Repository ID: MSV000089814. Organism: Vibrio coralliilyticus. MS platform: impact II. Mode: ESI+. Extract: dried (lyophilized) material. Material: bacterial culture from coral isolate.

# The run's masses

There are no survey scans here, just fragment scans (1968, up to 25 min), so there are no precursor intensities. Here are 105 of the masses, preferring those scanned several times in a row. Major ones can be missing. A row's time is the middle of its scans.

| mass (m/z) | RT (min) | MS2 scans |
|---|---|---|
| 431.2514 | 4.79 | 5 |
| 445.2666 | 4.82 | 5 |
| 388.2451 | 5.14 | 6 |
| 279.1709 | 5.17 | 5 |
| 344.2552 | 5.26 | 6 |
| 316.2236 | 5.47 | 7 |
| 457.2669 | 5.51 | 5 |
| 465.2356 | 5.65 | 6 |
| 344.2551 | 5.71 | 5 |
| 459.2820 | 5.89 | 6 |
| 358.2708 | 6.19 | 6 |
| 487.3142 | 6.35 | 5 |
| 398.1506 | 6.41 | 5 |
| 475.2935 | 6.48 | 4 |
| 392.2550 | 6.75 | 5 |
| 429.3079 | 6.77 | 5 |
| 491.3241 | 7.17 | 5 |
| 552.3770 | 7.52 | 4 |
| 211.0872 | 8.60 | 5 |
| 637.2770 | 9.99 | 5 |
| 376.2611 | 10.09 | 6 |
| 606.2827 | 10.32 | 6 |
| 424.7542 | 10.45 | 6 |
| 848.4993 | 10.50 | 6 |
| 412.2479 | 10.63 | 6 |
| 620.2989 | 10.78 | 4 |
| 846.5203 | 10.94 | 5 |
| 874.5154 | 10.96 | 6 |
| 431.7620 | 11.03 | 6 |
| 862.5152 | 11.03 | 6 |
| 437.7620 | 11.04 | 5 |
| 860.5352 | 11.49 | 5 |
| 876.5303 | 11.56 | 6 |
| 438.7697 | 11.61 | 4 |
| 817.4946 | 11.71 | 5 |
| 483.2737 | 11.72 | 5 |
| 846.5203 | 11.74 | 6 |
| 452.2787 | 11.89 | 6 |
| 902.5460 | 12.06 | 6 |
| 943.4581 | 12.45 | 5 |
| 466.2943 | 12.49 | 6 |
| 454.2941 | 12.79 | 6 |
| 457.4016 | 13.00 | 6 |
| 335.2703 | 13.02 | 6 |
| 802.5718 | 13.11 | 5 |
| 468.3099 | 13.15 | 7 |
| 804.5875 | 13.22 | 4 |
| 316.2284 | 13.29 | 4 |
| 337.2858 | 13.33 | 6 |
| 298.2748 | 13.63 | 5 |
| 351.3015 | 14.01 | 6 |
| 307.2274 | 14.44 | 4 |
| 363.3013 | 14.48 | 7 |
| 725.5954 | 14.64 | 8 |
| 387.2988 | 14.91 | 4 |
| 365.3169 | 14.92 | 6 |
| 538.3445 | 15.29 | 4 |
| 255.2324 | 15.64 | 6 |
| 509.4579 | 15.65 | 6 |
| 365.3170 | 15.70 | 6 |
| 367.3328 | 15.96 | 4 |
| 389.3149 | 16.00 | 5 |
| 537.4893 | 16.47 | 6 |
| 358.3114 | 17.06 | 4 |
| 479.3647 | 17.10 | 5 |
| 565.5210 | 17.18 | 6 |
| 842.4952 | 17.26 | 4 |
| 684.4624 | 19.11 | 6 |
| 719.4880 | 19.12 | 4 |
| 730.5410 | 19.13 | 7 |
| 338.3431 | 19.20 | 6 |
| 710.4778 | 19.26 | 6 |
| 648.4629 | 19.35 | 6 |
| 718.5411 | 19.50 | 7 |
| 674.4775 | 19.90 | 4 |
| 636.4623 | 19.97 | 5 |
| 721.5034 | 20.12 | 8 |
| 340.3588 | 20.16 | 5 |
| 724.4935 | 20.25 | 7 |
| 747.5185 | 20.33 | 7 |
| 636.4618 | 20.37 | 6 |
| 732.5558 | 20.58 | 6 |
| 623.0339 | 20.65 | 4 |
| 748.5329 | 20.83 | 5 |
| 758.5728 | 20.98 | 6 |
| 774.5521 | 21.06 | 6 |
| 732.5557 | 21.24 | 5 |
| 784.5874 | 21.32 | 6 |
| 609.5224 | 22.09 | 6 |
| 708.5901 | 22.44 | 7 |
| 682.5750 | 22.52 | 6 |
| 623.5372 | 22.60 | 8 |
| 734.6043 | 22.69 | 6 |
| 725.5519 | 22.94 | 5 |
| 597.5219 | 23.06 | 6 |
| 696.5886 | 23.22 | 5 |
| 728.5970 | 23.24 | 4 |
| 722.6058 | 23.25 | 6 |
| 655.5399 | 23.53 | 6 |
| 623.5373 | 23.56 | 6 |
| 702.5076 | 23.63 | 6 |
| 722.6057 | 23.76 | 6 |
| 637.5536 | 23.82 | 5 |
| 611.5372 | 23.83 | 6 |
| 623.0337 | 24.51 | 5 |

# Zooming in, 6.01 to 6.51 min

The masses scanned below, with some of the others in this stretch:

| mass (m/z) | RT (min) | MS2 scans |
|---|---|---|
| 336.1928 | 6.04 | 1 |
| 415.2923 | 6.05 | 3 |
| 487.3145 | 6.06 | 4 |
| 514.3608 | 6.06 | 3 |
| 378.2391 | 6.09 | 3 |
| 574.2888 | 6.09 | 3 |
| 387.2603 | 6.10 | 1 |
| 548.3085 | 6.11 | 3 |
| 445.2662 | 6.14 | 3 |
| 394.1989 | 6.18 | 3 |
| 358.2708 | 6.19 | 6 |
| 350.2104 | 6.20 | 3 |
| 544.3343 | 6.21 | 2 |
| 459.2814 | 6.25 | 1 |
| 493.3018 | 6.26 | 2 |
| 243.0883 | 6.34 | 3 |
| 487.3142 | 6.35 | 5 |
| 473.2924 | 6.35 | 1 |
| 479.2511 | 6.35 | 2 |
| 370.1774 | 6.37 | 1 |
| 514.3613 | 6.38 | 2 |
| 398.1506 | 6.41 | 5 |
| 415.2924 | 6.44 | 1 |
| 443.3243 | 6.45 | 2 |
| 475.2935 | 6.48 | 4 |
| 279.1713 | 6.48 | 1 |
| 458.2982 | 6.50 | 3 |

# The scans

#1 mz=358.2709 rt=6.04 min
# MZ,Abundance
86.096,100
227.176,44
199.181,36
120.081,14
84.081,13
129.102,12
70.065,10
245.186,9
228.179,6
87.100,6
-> Ion C18H36N3O4+, likely [M+H]+ of C18H35N3O4; structure open.
Fragment ions:
- m/z 245.186 C12H25N2O3+ (loss of C6H11NO)
- m/z 227.176 C12H23N2O2+ (loss of C6H13NO2)
- m/z 199.181 C11H23N2O+ (loss of C7H13NO3)
- m/z 129.102 C6H13N2O+
- m/z 120.081 C8H10N+
- m/z 86.096 C5H12N+
- m/z 84.081 C5H10N+
- m/z 70.065 C4H8N+
Structure candidates for C18H35N3O4 [M+H]+, most likely first:
- Leu-leu-leu, CC(C)CC(N)C(=O)NC(CC(C)C)C(=O)NC(CC(C)C)C(=O)O: 0.15
- Ile-Ile-Ile, CCC(C)C(N)C(=O)NC(C(=O)NC(C(=O)O)C(C)CC)C(C)CC: 0.04
- something else: 0.81

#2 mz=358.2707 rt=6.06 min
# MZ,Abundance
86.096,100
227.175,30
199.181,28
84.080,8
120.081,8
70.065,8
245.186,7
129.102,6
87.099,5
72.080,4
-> Ion C18H36N3O4+, likely [M+H]+ of C18H35N3O4; structure open.
Fragment ions:
- m/z 245.186 C12H25N2O3+ (loss of C6H11NO)
- m/z 227.175 C12H23N2O2+ (loss of C6H13NO2)
- m/z 199.181 C11H23N2O+ (loss of C7H13NO3)
- m/z 129.102 C6H13N2O+
- m/z 120.081 C8H10N+
- m/z 86.096 C5H12N+
- m/z 84.080 C5H10N+
- m/z 72.080 C4H10N+
- m/z 70.065 C4H8N+
Structure candidates for C18H35N3O4 [M+H]+, most likely first:
- Leu-leu-leu, CC(C)CC(N)C(=O)NC(CC(C)C)C(=O)NC(CC(C)C)C(=O)O: 0.15
- Ile-Ile-Ile, CCC(C)C(N)C(=O)NC(C(=O)NC(C(=O)O)C(C)CC)C(C)CC: 0.04
- something else: 0.81

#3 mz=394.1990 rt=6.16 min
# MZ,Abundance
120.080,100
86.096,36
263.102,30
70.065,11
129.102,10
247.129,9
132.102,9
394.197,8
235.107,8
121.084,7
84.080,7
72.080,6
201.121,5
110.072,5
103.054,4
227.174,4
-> Ion C19H28N3O6+, likely [M+H]+ of C19H27N3O6; structure open. Likely class: Polypeptides.
Fragment ions:
- m/z 394.197 precursor
- m/z 263.102 C13H15N2O4+ (loss of C6H13NO2)
- m/z 247.129 C10H19N2O5+ (loss of C9H9NO)
- m/z 235.107 C12H15N2O3+ (loss of C7H13NO3)
- m/z 132.102 C6H14NO2+
- m/z 129.102 C6H13N2O+
- m/z 120.080 C8H10N+
- m/z 110.072 C5H8N3+
- m/z 103.054 C8H7+
- m/z 86.096 C5H12N+
- m/z 84.080 C5H10N+
- m/z 72.080 C4H10N+
- m/z 70.065 C4H8N+
Structure candidates for C19H27N3O6 [M+H]+, most likely first:
- Phe-Asp-Ile, CCC(C)C(NC(=O)C(CC(=O)O)NC(=O)C(N)Cc1ccccc1)C(=O)O: 0.19
- Phe-Asp-Leu, CC(C)CC(NC(=O)C(CC(=O)O)NC(=O)C(N)Cc1ccccc1)C(=O)O: 0.13
- something else: 0.68

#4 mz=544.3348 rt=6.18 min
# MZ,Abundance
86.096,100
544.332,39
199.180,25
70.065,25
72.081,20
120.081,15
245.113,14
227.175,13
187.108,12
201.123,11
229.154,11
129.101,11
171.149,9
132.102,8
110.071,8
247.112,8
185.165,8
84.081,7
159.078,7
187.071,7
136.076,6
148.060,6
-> Small ions: 171.149 C9H19N2O+, 136.076 C8H10NO+, 132.102 C6H14NO2+, 120.081 C8H10N+, 86.096 C5H12N+, 84.081 C5H10N+, 72.081 C4H10N+, 70.065 C4H8N+.

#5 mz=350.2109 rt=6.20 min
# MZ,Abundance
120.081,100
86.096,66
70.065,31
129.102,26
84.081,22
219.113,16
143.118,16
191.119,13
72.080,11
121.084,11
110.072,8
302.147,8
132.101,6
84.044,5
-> [M+H]+ of C18H27N3O4; a weak lead is Leu-Ala-Phe, CC(C)CC(N)C(=O)NC(C)C(=O)NC(Cc1ccccc1)C(=O)O or something close to it.
Fragment ions:
- m/z 219.113 C12H15N2O2+ (loss of C6H13NO2)
- m/z 191.119 C11H15N2O+ (loss of C7H13NO3)
- m/z 143.118 C7H15N2O+
- m/z 132.101 C6H14NO2+
- m/z 129.102 C6H13N2O+
- m/z 120.081 C8H10N+
- m/z 110.072 C5H8N3+
- m/z 86.096 C5H12N+
- m/z 84.081 C5H10N+
- m/z 84.044 C4H6NO+
- m/z 72.080 C4H10N+
- m/z 70.065 C4H8N+

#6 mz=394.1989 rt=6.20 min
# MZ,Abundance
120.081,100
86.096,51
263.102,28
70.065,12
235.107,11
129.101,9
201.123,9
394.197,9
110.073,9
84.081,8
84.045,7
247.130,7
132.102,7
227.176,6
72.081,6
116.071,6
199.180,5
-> Ion C19H28N3O6+, likely [M+H]+ of C19H27N3O6; structure open.
Fragment ions:
- m/z 394.197 precursor
- m/z 263.102 C13H15N2O4+ (loss of C6H13NO2)
- m/z 247.130 C10H19N2O5+ (loss of C9H9NO)
- m/z 235.107 C12H15N2O3+ (loss of C7H13NO3)
- m/z 227.176 C12H23N2O2+ (loss of C7H5NO4)
- m/z 201.123 C9H17N2O3+ (loss of C10H11NO3)
- m/z 199.180 C11H23N2O+ (loss of C8H5NO5)
- m/z 132.102 C6H14NO2+
- m/z 129.101 C6H13N2O+
- m/z 120.081 C8H10N+
- m/z 116.071 C5H10NO2+
- m/z 86.096 C5H12N+
- m/z 84.081 C5H10N+
- m/z 84.045 C4H6NO+
- m/z 72.081 C4H10N+
- m/z 70.065 C4H8N+
Structure candidates for C19H27N3O6 [M+H]+, most likely first:
- Ile-Asp-Phe, CCC(C)C(N)C(=O)NC(CC(=O)O)C(=O)NC(Cc1ccccc1)C(=O)O: 0.20
- Leu-Asp-Phe, CC(C)CC(N)C(=O)NC(CC(=O)O)C(=O)NC(Cc1ccccc1)C(=O)O: 0.11
- something else: 0.69

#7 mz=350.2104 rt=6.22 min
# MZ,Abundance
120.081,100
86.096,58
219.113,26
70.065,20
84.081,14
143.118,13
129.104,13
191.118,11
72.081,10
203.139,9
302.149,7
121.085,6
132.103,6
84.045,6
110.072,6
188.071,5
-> [M+H]+ of C18H27N3O4; a weak lead is Leu-Ala-Phe, CC(C)CC(N)C(=O)NC(C)C(=O)NC(Cc1ccccc1)C(=O)O or something close to it.
Fragment ions:
- m/z 302.149 C16H20N3O3+
- m/z 219.113 C12H15N2O2+ (loss of C6H13NO2)
- m/z 203.139 C9H19N2O3+ (loss of C9H9NO)
- m/z 191.118 C11H15N2O+ (loss of C7H13NO3)
- m/z 188.071 C11H10NO2+ (loss of C7H18N2O2)
- m/z 143.118 C7H15N2O+
- m/z 120.081 C8H10N+
- m/z 110.072 C5H8N3+
- m/z 86.096 C5H12N+
- m/z 84.081 C5H10N+
- m/z 84.045 C4H6NO+
- m/z 72.081 C4H10N+
- m/z 70.065 C4H8N+

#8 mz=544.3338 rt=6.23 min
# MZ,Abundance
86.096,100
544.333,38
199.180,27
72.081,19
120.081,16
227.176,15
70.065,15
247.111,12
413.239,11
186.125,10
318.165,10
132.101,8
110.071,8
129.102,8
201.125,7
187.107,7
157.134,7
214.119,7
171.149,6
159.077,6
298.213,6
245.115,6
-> Small ions: 157.134 C8H17N2O+, 129.102 C6H13N2O+, 120.081 C8H10N+, 110.071 C5H8N3+, 86.096 C5H12N+, 72.081 C4H10N+, 70.065 C4H8N+.

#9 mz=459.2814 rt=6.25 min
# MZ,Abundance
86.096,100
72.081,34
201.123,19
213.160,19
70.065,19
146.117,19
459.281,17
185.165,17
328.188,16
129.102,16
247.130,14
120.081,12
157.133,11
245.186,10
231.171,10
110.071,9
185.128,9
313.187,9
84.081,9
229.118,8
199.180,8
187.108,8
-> [M+H]+ of C21H38N4O7; a weak lead is CCC(C)C(N)C(=O)NC(CC(C)C)C(=O)NC(CC(=O)O)C(=O)NC(C(=O)O)C(C)C or something close to it. Likely class: Polypeptides.
Fragment ions:
- m/z 459.281 precursor
- m/z 313.187 C14H25N4O4+ (loss of C7H14O3)
- m/z 247.130 C13H17N3O2+•
- m/z 245.186 C12H25N2O3+
- m/z 229.118 C10H17N2O4+
- m/z 213.160 C11H21N2O2+
- m/z 201.123 C9H17N2O3+
- m/z 199.180 C11H23N2O+
- m/z 187.108 C8H15N2O3+
- m/z 185.165 C10H21N2O+
- m/z 185.128 C9H17N2O2+
- m/z 157.133 C8H17N2O+
- m/z 146.117 C7H16NO2+
- m/z 129.102 C6H13N2O+
- m/z 120.081 C8H10N+
- m/z 110.071 C5H8N3+
- m/z 86.096 C5H12N+
- m/z 84.081 C5H10N+
- m/z 72.081 C4H10N+
- m/z 70.065 C4H8N+

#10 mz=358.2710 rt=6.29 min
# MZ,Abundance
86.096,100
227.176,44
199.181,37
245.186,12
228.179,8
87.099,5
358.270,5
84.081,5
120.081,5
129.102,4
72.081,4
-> Ion C18H36N3O4+, likely [M+H]+ of C18H35N3O4; structure open.
Fragment ions:
- m/z 358.270 precursor
- m/z 245.186 C12H25N2O3+ (loss of C6H11NO)
- m/z 227.176 C12H23N2O2+ (loss of C6H13NO2)
- m/z 199.181 C11H23N2O+ (loss of C7H13NO3)
- m/z 129.102 C6H13N2O+
- m/z 120.081 C8H10N+
- m/z 86.096 C5H12N+
- m/z 84.081 C5H10N+
- m/z 72.081 C4H10N+
Structure candidates for C18H35N3O4 [M+H]+, most likely first:
- Leu-leu-leu, CC(C)CC(N)C(=O)NC(CC(C)C)C(=O)NC(CC(C)C)C(=O)O: 0.15
- Ile-Ile-Ile, CCC(C)C(N)C(=O)NC(C(=O)NC(C(=O)O)C(C)CC)C(C)CC: 0.04
- something else: 0.81

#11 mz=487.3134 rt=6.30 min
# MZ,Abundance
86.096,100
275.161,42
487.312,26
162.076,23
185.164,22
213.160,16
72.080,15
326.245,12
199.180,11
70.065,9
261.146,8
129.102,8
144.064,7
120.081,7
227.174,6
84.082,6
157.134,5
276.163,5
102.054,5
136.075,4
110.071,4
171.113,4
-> Small ions: 157.134 C8H17N2O+, 120.081 C8H10N+, 86.096 C5H12N+, 72.080 C4H10N+, 70.065 C4H8N+.

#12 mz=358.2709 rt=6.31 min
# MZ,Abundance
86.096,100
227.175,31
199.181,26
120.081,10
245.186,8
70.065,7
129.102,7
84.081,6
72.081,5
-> Ion C18H36N3O4+, likely [M+H]+ of C18H35N3O4; structure open.
Fragment ions:
- m/z 245.186 C12H25N2O3+ (loss of C6H11NO)
- m/z 227.175 C12H23N2O2+ (loss of C6H13NO2)
- m/z 199.181 C11H23N2O+ (loss of C7H13NO3)
- m/z 129.102 C6H13N2O+
- m/z 120.081 C8H10N+
- m/z 86.096 C5H12N+
- m/z 84.081 C5H10N+
- m/z 72.081 C4H10N+
- m/z 70.065 C4H8N+
Structure candidates for C18H35N3O4 [M+H]+, most likely first:
- Leu-leu-leu, CC(C)CC(N)C(=O)NC(CC(C)C)C(=O)NC(CC(C)C)C(=O)O: 0.15
- Ile-Ile-Ile, CCC(C)C(N)C(=O)NC(C(=O)NC(C(=O)O)C(C)CC)C(C)CC: 0.04
- something else: 0.81

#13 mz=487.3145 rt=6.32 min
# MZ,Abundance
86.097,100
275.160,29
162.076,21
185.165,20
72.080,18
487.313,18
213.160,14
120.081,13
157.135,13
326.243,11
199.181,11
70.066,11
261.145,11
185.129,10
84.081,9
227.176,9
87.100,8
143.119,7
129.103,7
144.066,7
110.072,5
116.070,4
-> Tentative composition C23H43N4O7+. This spectrum alone may not be enough to confirm it.
Fragment ions:
- m/z 487.313 precursor
- m/z 326.243 C17H32N3O3+ (loss of C6H11NO4)
- m/z 275.160 C12H23N2O5+
- m/z 261.145 C11H21N2O5+
- m/z 227.176 C12H23N2O2+
- m/z 213.160 C11H21N2O2+
- m/z 199.181 C11H23N2O+
- m/z 185.165 C10H21N2O+
- m/z 185.129 C9H17N2O2+
- m/z 162.076 C6H12NO4+
- m/z 144.066 C6H10NO3+
- m/z 129.103 C6H13N2O+
- m/z 120.081 C8H10N+
- m/z 116.070 C5H10NO2+
- m/z 86.097 C5H12N+
- m/z 84.081 C5H10N+
- m/z 72.080 C4H10N+
- m/z 70.066 C4H8N+

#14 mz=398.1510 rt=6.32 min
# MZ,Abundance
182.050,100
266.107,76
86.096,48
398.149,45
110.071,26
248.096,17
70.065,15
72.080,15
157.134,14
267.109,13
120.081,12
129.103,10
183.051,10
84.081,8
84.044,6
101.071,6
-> Mass differences fit C5H8O4 to 266.107. Small ions: 129.103 C6H13N2O+, 120.081 C8H10N+, 110.071 C5H8N3+, 101.071 C4H9N2O+, 86.096 C5H12N+, 84.081 C5H10N+, 84.044 C4H6NO+, 72.080 C4H10N+, 70.065 C4H8N+. Formula candidates: C16H24N5O5S+ 0.13.

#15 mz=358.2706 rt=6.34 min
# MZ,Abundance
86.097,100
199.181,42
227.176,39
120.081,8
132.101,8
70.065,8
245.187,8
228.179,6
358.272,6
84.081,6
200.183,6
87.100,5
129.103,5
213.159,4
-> Ion C18H36N3O4+, likely [M+H]+ of C18H35N3O4; structure open.
Fragment ions:
- m/z 358.272 precursor
- m/z 245.187 C12H25N2O3+ (loss of C6H11NO)
- m/z 227.176 C12H23N2O2+ (loss of C6H13NO2)
- m/z 213.159 C11H21N2O2+ (loss of C7H15NO2)
- m/z 199.181 C11H23N2O+ (loss of C7H13NO3)
- m/z 132.101 C6H14NO2+
- m/z 120.081 C8H10N+
- m/z 86.097 C5H12N+
- m/z 84.081 C5H10N+
- m/z 70.065 C4H8N+
Structure candidates for C18H35N3O4 [M+H]+, most likely first:
- Leu-leu-leu, CC(C)CC(N)C(=O)NC(CC(C)C)C(=O)NC(CC(C)C)C(=O)O: 0.15
- Ile-Ile-Ile, CCC(C)C(N)C(=O)NC(C(=O)NC(C(=O)O)C(C)CC)C(C)CC: 0.04
- something else: 0.81

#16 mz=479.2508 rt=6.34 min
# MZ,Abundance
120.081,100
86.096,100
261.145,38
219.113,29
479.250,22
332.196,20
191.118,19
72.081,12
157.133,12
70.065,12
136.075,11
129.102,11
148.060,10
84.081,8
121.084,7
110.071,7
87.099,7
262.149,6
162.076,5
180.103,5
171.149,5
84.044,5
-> Small ions: 120.081 C8H10N+, 110.071 C5H8N3+, 86.096 C5H12N+, 84.081 C5H10N+, 72.081 C4H10N+, 70.065 C4H8N+. Formula candidates: C23H35N4O7+ 0.11.

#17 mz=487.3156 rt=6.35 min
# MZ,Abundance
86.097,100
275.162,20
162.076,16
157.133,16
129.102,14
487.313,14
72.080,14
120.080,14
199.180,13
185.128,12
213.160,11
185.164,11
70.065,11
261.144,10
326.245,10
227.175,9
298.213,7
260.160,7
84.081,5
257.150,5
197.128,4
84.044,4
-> Tentative composition C23H43N4O7+. This scan alone may not settle the call.
Fragment ions:
- m/z 487.313 precursor
- m/z 298.213 C15H28N3O3+ (loss of C8H15NO4)
- m/z 261.144 C11H21N2O5+
- m/z 260.160 C11H22N3O4+
- m/z 257.150 C12H21N2O4+
- m/z 227.175 C12H23N2O2+
- m/z 213.160 C11H21N2O2+
- m/z 199.180 C11H23N2O+
- m/z 197.128 C10H17N2O2+
- m/z 185.164 C10H21N2O+
- m/z 185.128 C9H17N2O2+
- m/z 162.076 C6H12NO4+
- m/z 157.133 C8H17N2O+
- m/z 129.102 C6H13N2O+
- m/z 120.080 C8H10N+
- m/z 86.097 C5H12N+
- m/z 84.081 C5H10N+
- m/z 84.044 C4H6NO+
- m/z 72.080 C4H10N+
- m/z 70.065 C4H8N+

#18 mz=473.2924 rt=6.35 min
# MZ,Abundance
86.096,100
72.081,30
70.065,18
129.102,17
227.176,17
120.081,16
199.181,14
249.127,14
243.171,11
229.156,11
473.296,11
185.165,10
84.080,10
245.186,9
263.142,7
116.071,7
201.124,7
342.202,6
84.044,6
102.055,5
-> Small ions: 129.102 C6H13N2O+, 120.081 C8H10N+, 116.071 C5H10NO2+, 102.055 C4H8NO2+, 86.096 C5H12N+, 84.080 C5H10N+, 84.044 C4H6NO+, 72.081 C4H10N+, 70.065 C4H8N+.

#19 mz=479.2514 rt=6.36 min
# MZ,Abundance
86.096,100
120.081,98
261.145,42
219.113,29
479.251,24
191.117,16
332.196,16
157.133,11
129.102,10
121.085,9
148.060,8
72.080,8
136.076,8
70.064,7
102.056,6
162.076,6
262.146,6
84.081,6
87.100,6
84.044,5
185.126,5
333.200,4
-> Tentative composition C23H35N4O7+. This spectrum alone may not be enough to confirm it.
Fragment ions:
- m/z 479.251 precursor
- m/z 332.196 C18H26N3O3+ (loss of C5H9NO4)
- m/z 261.145 C11H21N2O5+
- m/z 219.113 C12H15N2O2+
- m/z 191.117 C11H15N2O+
- m/z 162.076 C6H12NO4+
- m/z 157.133 C8H17N2O+
- m/z 148.060 C5H10NO4+
- m/z 136.076 C8H10NO+
- m/z 129.102 C6H13N2O+
- m/z 120.081 C8H10N+
- m/z 102.056 C4H8NO2+
- m/z 86.096 C5H12N+
- m/z 84.081 C5H10N+
- m/z 84.044 C4H6NO+
- m/z 72.080 C4H10N+
- m/z 70.064 C4H8N+

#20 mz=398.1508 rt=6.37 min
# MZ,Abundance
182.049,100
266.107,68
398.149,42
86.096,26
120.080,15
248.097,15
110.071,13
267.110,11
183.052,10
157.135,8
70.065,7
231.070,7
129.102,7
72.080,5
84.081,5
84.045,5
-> Tentatively 2-Methylthioribosyl-trans-zeatin, CSc1nc(NCC=C(C)CO)c2ncn(C3OC(CO)C(O)C3O)c2n1 (C16H23N5O5S, [M+H]+).
Fragment ions:
- m/z 398.149 precursor
- m/z 266.107 C11H16N5OS+ (loss of C5H8O4)
- m/z 248.097 C11H14N5S+ (loss of C5H10O5)
- m/z 231.070 C11H11N4S+ (loss of C5H13NO5)
- m/z 182.049 C6H8N5S+
- m/z 129.102 C6H13N2O+
- m/z 120.080 C8H10N+
- m/z 110.071 C5H8N3+
- m/z 86.096 C5H12N+
- m/z 84.081 C5H10N+
- m/z 84.045 C4H6NO+
- m/z 72.080 C4H10N+
- m/z 70.065 C4H8N+
Structure candidates for C16H23N5O5S [M+H]+, most likely first:
- 2-Methylthioribosyl-trans-zeatin, CSc1nc(NCC=C(C)CO)c2ncn(C3OC(CO)C(O)C3O)c2n1: 0.65
- something else: 0.35

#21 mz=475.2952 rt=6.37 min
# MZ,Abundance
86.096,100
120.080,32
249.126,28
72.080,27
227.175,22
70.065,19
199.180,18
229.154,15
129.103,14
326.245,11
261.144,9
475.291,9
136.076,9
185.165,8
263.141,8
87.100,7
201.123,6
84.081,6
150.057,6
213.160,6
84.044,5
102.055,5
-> Ion C25H39N4O5+, likely [M+H]+ of C25H38N4O5; structure open. Likely class: Polypeptides. This scan alone may not settle the call.
Fragment ions:
- m/z 475.291 precursor
- m/z 261.144 C11H21N2O5+
- m/z 229.154 C11H21N2O3+
- m/z 227.175 C12H23N2O2+
- m/z 213.160 C11H21N2O2+
- m/z 201.123 C9H17N2O3+
- m/z 199.180 C11H23N2O+
- m/z 185.165 C10H21N2O+
- m/z 136.076 C8H10NO+
- m/z 129.103 C6H13N2O+
- m/z 120.080 C8H10N+
- m/z 102.055 C4H8NO2+
- m/z 86.096 C5H12N+
- m/z 84.081 C5H10N+
- m/z 84.044 C4H6NO+
- m/z 72.080 C4H10N+
- m/z 70.065 C4H8N+
Structure candidates for C25H38N4O5 [M+H]+, most likely first:
- CCC(C)C(NC(=O)C1CCCN1C(=O)C(Cc1ccccc1)NC(=O)C(N)C(C)C)C(=O)O (in silico): 0.11
- CC(C)CC(NC(=O)C1CCCN1C(=O)C(Cc1ccccc1)NC(=O)C(N)C(C)C)C(=O)O (in silico): 0.04
- something else: 0.85

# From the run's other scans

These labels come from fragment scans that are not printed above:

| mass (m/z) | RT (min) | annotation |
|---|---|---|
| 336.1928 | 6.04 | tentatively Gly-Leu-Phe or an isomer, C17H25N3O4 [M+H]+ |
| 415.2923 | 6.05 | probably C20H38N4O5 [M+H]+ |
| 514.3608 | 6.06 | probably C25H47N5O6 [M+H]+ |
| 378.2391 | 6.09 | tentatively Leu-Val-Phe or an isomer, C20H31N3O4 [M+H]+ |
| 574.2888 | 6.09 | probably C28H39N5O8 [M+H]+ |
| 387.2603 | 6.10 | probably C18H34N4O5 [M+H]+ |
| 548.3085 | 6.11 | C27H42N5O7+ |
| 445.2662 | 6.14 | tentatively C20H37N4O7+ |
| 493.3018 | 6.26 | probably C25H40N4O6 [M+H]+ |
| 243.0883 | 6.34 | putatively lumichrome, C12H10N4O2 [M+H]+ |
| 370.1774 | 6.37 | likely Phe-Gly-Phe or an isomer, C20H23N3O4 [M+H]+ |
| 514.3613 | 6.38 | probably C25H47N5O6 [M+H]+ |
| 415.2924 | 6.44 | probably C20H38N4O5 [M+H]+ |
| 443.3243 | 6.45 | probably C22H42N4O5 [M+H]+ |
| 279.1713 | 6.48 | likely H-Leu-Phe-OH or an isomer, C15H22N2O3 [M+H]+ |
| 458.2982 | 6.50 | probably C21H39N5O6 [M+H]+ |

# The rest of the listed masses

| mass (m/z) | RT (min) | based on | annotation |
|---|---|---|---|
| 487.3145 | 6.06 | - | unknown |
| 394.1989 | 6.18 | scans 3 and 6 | probably C19H27N3O6 [M+H]+ |
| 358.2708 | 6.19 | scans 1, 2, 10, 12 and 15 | probably C18H35N3O4 [M+H]+ |
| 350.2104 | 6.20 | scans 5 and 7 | tentatively Leu-Ala-Phe or an isomer, C18H27N3O4 [M+H]+ |
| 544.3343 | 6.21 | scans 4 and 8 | unknown |
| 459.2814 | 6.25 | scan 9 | tentatively CCC(C)C(N)C(=O)NC(CC(C)C)C(=O)NC(CC(=O)O)C(=O)NC(C(=O)O)C(C)C or an isomer, C21H38N4O7 [M+H]+ |
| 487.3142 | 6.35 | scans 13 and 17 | tentatively C23H43N4O7+ |
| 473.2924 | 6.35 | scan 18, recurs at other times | unknown (perhaps background, or a peak's tail) |
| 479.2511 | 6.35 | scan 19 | tentatively C23H35N4O7+ |
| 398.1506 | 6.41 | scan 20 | tentatively 2-Methylthioribosyl-trans-zeatin, C16H23N5O5S [M+H]+ |
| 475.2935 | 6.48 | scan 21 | probably C25H38N4O5 [M+H]+ |